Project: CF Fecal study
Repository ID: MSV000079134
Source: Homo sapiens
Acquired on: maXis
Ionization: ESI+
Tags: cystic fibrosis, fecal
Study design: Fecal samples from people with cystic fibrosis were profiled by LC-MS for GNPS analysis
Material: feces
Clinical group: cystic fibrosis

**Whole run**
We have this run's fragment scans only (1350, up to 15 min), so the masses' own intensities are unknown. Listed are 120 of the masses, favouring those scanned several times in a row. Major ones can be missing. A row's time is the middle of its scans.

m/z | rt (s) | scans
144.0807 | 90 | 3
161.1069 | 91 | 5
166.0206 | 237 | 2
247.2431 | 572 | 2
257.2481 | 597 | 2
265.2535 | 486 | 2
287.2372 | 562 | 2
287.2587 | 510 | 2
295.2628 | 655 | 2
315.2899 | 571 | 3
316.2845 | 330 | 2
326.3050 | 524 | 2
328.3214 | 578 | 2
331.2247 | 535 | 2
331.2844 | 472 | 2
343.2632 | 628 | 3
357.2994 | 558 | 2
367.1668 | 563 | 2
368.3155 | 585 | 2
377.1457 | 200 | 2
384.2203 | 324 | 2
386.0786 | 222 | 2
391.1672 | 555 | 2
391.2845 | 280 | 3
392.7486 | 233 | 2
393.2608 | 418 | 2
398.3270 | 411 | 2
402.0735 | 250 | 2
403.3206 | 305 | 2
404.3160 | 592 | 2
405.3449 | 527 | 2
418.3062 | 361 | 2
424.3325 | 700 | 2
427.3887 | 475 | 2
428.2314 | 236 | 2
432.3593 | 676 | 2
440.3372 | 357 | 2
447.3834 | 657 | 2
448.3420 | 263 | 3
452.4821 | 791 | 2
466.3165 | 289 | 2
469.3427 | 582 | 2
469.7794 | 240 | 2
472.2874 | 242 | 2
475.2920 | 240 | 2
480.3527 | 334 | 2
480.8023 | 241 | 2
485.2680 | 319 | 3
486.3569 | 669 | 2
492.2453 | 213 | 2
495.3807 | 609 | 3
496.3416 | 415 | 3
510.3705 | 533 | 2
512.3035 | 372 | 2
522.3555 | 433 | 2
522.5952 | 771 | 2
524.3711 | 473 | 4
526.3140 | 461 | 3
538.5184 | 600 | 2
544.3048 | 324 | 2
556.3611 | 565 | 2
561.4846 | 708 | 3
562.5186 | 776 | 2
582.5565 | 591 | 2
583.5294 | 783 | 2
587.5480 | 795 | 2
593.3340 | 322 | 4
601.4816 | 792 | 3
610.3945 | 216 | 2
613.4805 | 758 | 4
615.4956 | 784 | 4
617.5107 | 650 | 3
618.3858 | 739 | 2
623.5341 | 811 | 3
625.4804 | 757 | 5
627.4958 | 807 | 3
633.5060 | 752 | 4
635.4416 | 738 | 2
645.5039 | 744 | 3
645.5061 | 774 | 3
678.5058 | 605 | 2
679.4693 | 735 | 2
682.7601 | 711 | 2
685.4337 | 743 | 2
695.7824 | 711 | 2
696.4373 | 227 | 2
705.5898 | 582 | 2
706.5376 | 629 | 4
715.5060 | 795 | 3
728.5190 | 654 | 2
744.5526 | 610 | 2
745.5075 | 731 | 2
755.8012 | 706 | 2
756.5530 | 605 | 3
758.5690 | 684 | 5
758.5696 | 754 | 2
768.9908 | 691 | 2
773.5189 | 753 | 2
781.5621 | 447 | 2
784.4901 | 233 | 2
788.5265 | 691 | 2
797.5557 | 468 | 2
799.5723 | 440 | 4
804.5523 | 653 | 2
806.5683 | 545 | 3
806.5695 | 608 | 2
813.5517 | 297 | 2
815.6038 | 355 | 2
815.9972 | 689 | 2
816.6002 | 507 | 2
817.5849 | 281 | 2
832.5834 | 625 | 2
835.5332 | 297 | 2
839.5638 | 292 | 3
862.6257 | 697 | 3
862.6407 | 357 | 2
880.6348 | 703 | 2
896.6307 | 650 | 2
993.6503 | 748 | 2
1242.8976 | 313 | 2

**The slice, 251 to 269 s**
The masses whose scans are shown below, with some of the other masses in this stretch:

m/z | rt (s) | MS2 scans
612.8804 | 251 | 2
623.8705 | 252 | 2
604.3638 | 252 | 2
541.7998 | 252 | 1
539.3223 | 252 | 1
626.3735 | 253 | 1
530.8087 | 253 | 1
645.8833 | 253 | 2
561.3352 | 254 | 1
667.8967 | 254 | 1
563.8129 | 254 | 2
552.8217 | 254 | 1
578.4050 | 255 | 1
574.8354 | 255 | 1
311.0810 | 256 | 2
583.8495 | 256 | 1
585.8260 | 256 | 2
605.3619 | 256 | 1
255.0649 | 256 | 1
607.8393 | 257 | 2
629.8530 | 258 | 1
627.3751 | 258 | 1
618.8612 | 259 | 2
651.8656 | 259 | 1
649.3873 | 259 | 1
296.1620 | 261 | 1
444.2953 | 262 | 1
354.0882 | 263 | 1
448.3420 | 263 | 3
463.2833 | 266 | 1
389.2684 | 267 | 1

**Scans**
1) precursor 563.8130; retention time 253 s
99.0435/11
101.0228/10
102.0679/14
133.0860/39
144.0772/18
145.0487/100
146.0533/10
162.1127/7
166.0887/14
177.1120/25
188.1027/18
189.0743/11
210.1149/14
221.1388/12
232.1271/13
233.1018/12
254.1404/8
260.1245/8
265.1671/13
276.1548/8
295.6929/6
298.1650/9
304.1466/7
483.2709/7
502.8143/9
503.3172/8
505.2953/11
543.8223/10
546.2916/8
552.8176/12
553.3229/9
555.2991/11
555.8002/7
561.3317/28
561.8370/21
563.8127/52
By mass alone: 162.1127 C7H16NO3+, 133.0860 C6H13O3+, 101.0228 C4H5O3+.

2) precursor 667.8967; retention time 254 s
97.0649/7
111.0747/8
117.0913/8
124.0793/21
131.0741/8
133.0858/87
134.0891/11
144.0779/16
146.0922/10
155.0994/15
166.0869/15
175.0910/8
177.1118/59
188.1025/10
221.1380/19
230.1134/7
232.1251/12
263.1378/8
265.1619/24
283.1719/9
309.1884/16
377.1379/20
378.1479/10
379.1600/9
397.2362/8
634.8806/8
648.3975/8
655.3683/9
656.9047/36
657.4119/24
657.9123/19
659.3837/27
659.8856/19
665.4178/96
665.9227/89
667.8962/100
By mass alone: 166.0869 C9H12NO2+, 133.0858 C6H13O3+, 117.0913 C6H13O2+, 97.0649 C6H9O+.

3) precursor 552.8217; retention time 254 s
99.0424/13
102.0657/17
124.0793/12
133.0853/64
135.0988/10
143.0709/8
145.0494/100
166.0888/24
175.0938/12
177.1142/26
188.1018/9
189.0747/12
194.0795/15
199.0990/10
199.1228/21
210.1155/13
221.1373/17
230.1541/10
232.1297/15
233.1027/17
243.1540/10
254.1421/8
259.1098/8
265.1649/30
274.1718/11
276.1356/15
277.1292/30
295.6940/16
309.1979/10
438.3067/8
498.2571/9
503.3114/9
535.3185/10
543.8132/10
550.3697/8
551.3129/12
By mass alone: 143.0709 C7H11O3+, 102.0657 C3H8N3O+.

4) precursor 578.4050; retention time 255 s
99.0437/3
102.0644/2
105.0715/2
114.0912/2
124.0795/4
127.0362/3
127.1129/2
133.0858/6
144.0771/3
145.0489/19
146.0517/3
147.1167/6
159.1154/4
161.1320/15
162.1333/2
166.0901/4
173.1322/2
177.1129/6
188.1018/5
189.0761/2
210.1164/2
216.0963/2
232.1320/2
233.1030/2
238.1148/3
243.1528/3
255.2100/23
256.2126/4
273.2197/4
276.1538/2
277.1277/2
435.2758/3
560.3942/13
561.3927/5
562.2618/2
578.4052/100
Composition C33H56NO7+; not identified further.
Ranked candidates:
- CC1CCC2(NC1)OC1CC3C4CCC5CC(OC6OC(CO)C(O)C(O)C6O)CCC5(C)C4CCC3(C)C1C2C as [M+H]+: 34%
- Capsicastrine, CC1CCC(C(C)C2C(O)CC3C4CC=C5CC(OC6OC(CO)C(O)C(O)C6O)CCC5(C)C4CCC32C)NC1 as [M+H]+: 21%
- Jurubin, CC(CCC1(O)OC2CC3C4CCC5CC(N)CCC5(C)C4CCC3(C)C2C1C)COC1OC(CO)C(O)C(O)C1O as [M+H-H2O]+: 10%
- other: 35%
Fragment ions:
- m/z 99.0437 C5H7O2+
- m/z 114.0912 C6H12NO+
- m/z 145.0489 C6H9O4+
- m/z 147.1167 C11H15+
- m/z 161.1320 C12H17+
- m/z 173.1322 C13H17+
- m/z 189.0761 C8H13O5+
- m/z 232.1320 C14H18NO2+
- m/z 255.2100 C19H27+
- m/z 273.2197 C19H29O+
- m/z 277.1277 C12H21O7+
- m/z 435.2758 C25H39O6+
- m/z 560.3942 C33H54NO6+ loss of H2O
- m/z 578.4052 C33H56NO7+ (precursor)

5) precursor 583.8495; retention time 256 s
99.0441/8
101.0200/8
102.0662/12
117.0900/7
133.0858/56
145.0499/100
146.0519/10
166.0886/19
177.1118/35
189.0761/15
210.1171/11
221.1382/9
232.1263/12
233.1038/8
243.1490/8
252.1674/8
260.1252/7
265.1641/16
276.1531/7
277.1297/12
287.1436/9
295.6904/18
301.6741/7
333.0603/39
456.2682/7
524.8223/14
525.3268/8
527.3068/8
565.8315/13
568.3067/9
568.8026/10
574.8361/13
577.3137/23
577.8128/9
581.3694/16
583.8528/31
By mass alone: 133.0858 C6H13O3+, 99.0441 C5H7O2+.

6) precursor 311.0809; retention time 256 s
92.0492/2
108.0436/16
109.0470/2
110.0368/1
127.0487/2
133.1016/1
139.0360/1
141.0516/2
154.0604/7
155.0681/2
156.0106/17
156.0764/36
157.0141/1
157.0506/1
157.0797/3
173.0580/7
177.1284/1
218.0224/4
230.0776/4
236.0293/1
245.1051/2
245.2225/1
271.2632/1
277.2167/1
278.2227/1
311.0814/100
[M+H]+ of C12H14N4O4S: Sulfadimethoxine, COc1cc(NS(=O)(=O)c2ccc(N)cc2)nc(OC)n1, or an isomer much like it.
Ranked candidates for C12H14N4O4S [M+H]+:
- Sulfadimethoxine, COc1cc(NS(=O)(=O)c2ccc(N)cc2)nc(OC)n1: 39%
- sulphamoprine, COc1cc(OC)nc(NS(=O)(=O)c2ccc(N)cc2)n1: 9%
- Sulfadoxine, COc1ncnc(NS(=O)(=O)c2ccc(N)cc2)c1OC: 5%
- other: 47%
Fragment ions:
- m/z 92.0492 C6H6N+
- m/z 108.0436 C6H6NO+
- m/z 154.0604 C6H8N3O2+
- m/z 156.0106 C6H6NO2S+
- m/z 156.0764 C6H10N3O2+
- m/z 173.0580 C9H7N3O+•
- m/z 218.0224 C6H8N3O4S+ loss of C6H7N
- m/z 311.0814 C12H15N4O4S+ (precursor)

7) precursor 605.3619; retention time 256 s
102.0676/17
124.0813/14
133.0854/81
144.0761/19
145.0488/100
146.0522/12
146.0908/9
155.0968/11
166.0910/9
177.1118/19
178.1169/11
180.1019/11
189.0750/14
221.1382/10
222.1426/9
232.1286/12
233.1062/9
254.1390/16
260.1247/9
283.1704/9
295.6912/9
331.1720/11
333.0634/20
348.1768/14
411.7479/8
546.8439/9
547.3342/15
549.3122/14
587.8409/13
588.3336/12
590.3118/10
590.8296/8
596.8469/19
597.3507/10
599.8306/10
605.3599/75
Losses from the precursor: NH3 to 588.3336. By mass alone: 144.0761 C5H10N3O2+.

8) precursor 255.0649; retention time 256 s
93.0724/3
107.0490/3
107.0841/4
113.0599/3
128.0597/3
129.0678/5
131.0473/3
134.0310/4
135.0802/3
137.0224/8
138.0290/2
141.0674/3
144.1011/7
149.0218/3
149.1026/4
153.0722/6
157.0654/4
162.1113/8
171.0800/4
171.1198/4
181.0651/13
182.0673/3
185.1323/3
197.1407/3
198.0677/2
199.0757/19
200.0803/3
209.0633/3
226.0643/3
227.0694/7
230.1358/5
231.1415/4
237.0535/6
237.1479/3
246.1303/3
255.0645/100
Composition C15H11O4+; not identified further.

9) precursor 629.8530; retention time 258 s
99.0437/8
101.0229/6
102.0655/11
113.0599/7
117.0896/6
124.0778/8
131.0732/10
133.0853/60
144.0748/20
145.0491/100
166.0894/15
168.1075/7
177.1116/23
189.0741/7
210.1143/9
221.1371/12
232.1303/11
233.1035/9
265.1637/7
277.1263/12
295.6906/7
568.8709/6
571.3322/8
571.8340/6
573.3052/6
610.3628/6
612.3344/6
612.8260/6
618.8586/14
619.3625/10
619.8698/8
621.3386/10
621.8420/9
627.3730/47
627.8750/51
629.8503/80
By mass alone: 113.0599 C6H9O2+, 102.0655 C3H8N3O+, 101.0229 C4H5O3+.

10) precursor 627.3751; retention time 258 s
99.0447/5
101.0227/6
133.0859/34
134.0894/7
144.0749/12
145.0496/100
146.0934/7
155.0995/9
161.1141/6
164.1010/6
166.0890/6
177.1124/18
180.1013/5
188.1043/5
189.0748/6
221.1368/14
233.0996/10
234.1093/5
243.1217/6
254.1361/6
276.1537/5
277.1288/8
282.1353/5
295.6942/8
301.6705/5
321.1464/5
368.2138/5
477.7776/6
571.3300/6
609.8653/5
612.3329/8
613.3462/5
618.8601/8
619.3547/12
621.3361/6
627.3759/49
Best ion formula, uncertain: C33H55O11+.
Fragment ions:
- m/z 99.0447 C5H7O2+
- m/z 101.0227 C4H5O3+
- m/z 133.0859 C6H13O3+
- m/z 145.0496 C6H9O4+
- m/z 177.1124 C8H17O4+
- m/z 189.0748 C8H13O5+
- m/z 221.1368 C10H21O5+
- m/z 243.1217 C12H19O5+
- m/z 277.1288 C12H21O7+
- m/z 321.1464 C21H21O3+
- m/z 627.3759 C33H55O11+ (precursor)

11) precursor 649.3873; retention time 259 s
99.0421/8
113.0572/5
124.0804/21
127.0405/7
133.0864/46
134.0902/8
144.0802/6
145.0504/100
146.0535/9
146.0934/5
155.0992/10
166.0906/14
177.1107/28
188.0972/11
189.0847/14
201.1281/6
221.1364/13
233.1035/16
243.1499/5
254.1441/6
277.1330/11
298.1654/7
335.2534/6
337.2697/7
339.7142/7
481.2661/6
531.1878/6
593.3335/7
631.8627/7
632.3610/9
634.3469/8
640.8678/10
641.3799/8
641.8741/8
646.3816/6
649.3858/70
By mass alone: 144.0802 C10H10N+, 133.0864 C6H13O3+.

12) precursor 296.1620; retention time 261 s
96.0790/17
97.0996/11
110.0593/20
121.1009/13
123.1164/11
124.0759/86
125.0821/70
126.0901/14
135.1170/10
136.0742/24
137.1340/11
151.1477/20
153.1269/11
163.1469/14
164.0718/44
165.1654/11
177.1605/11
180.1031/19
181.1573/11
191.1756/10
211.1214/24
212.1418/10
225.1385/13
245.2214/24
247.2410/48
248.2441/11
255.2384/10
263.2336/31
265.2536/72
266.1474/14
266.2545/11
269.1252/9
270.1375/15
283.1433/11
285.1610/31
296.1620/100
By mass alone: 163.1469 C12H19+, 151.1477 C11H19+, 135.1170 C10H15+, 124.0759 C7H10NO+, 123.1164 C9H15+, 121.1009 C9H13+.

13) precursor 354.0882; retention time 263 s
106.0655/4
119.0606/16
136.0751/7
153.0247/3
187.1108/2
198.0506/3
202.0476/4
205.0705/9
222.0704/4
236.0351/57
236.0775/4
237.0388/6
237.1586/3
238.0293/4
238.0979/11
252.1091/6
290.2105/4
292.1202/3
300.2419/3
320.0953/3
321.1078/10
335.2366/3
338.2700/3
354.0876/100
Likely Cc1c(OCC(F)(F)F)ccnc1CSc1nc2ccccc2[nH]1 (C16H14F3N3OS, [M+H]+).
Ranked candidates for C16H14F3N3OS [M+H]+:
- Cc1c(OCC(F)(F)F)ccnc1CSc1nc2ccccc2[nH]1: 79%
- other: 21%
Fragment ions:
- m/z 136.0751 C8H10NO+
- m/z 153.0247 C7H3F2N2+
- m/z 187.1108 C13H15O+
- m/z 198.0506 C5H10F2N3OS+
- m/z 202.0476 C9H7F3NO+
- m/z 236.0351 C9H9F3NOS+ (piece *SCc1nccc(OCC(F)(F)F)c1C)
- m/z 238.0979 C14H12N3O+
- m/z 321.1078 C16H14F3N3O+•
- m/z 354.0876 C16H15F3N3OS+ (precursor)

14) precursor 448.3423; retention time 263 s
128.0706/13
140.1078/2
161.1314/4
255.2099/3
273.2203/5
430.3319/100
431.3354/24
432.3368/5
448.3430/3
Composition C27H46NO4+; not identified further. Class: Steroids and steroid derivatives.
Fragment ions:
- m/z 128.0706 C6H10NO2+
- m/z 161.1314 C12H17+
- m/z 273.2203 C19H29O+
- m/z 430.3319 C27H44NO3+ loss of H2O
- m/z 448.3430 C27H46NO4+ (precursor)

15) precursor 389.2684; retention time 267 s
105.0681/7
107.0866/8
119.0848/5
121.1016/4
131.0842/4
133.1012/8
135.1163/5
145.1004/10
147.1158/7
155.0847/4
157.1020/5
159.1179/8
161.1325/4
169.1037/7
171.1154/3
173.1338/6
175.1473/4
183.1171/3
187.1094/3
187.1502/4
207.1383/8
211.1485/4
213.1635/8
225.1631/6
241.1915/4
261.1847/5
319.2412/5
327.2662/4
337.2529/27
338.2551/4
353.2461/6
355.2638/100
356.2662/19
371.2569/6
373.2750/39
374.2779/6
Composition C24H37O4+; not identified further.

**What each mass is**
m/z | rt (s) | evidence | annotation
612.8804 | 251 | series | likely an ethoxylated polymer, in a series 44.026 Da apart in neutral mass
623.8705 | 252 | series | likely an ethoxylated polymer, in a series 44.026 Da apart in neutral mass
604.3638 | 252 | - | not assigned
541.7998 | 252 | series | likely an ethoxylated polymer, in a series 44.026 Da apart in neutral mass
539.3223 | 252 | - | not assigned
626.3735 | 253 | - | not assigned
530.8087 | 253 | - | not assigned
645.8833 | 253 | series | likely an ethoxylated polymer, in a series 44.026 Da apart in neutral mass
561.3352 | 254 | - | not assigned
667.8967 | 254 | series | likely an ethoxylated polymer, in a series 44.026 Da apart in neutral mass
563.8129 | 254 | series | likely an ethoxylated polymer, in a series 44.026 Da apart in neutral mass
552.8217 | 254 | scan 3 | not assigned
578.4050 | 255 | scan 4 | C33H56NO7+
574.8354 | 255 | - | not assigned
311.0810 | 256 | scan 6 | Sulfadimethoxine or an isomer, C12H14N4O4S [M+H]+, often an added standard
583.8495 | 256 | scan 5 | not assigned
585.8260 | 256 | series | likely an ethoxylated polymer, in a series 44.026 Da apart in neutral mass
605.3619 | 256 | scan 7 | not assigned
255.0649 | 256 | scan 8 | probably C15H11O4+
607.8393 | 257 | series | likely an ethoxylated polymer, in a series 44.026 Da apart in neutral mass
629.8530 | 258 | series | likely an ethoxylated polymer, in a series 44.026 Da apart in neutral mass
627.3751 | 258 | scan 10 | tentatively C33H55O11+
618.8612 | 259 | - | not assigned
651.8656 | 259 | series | likely an ethoxylated polymer, in a series 44.026 Da apart in neutral mass
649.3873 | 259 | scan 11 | not assigned
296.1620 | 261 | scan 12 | not assigned
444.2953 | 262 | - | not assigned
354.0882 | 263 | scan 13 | likely Cc1c(OCC(F)(F)F)ccnc1CSc1nc2ccccc2[nH]1, C16H14F3N3OS [M+H]+
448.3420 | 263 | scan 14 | C27H46NO4+
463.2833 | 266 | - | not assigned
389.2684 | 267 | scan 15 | probably C24H37O4+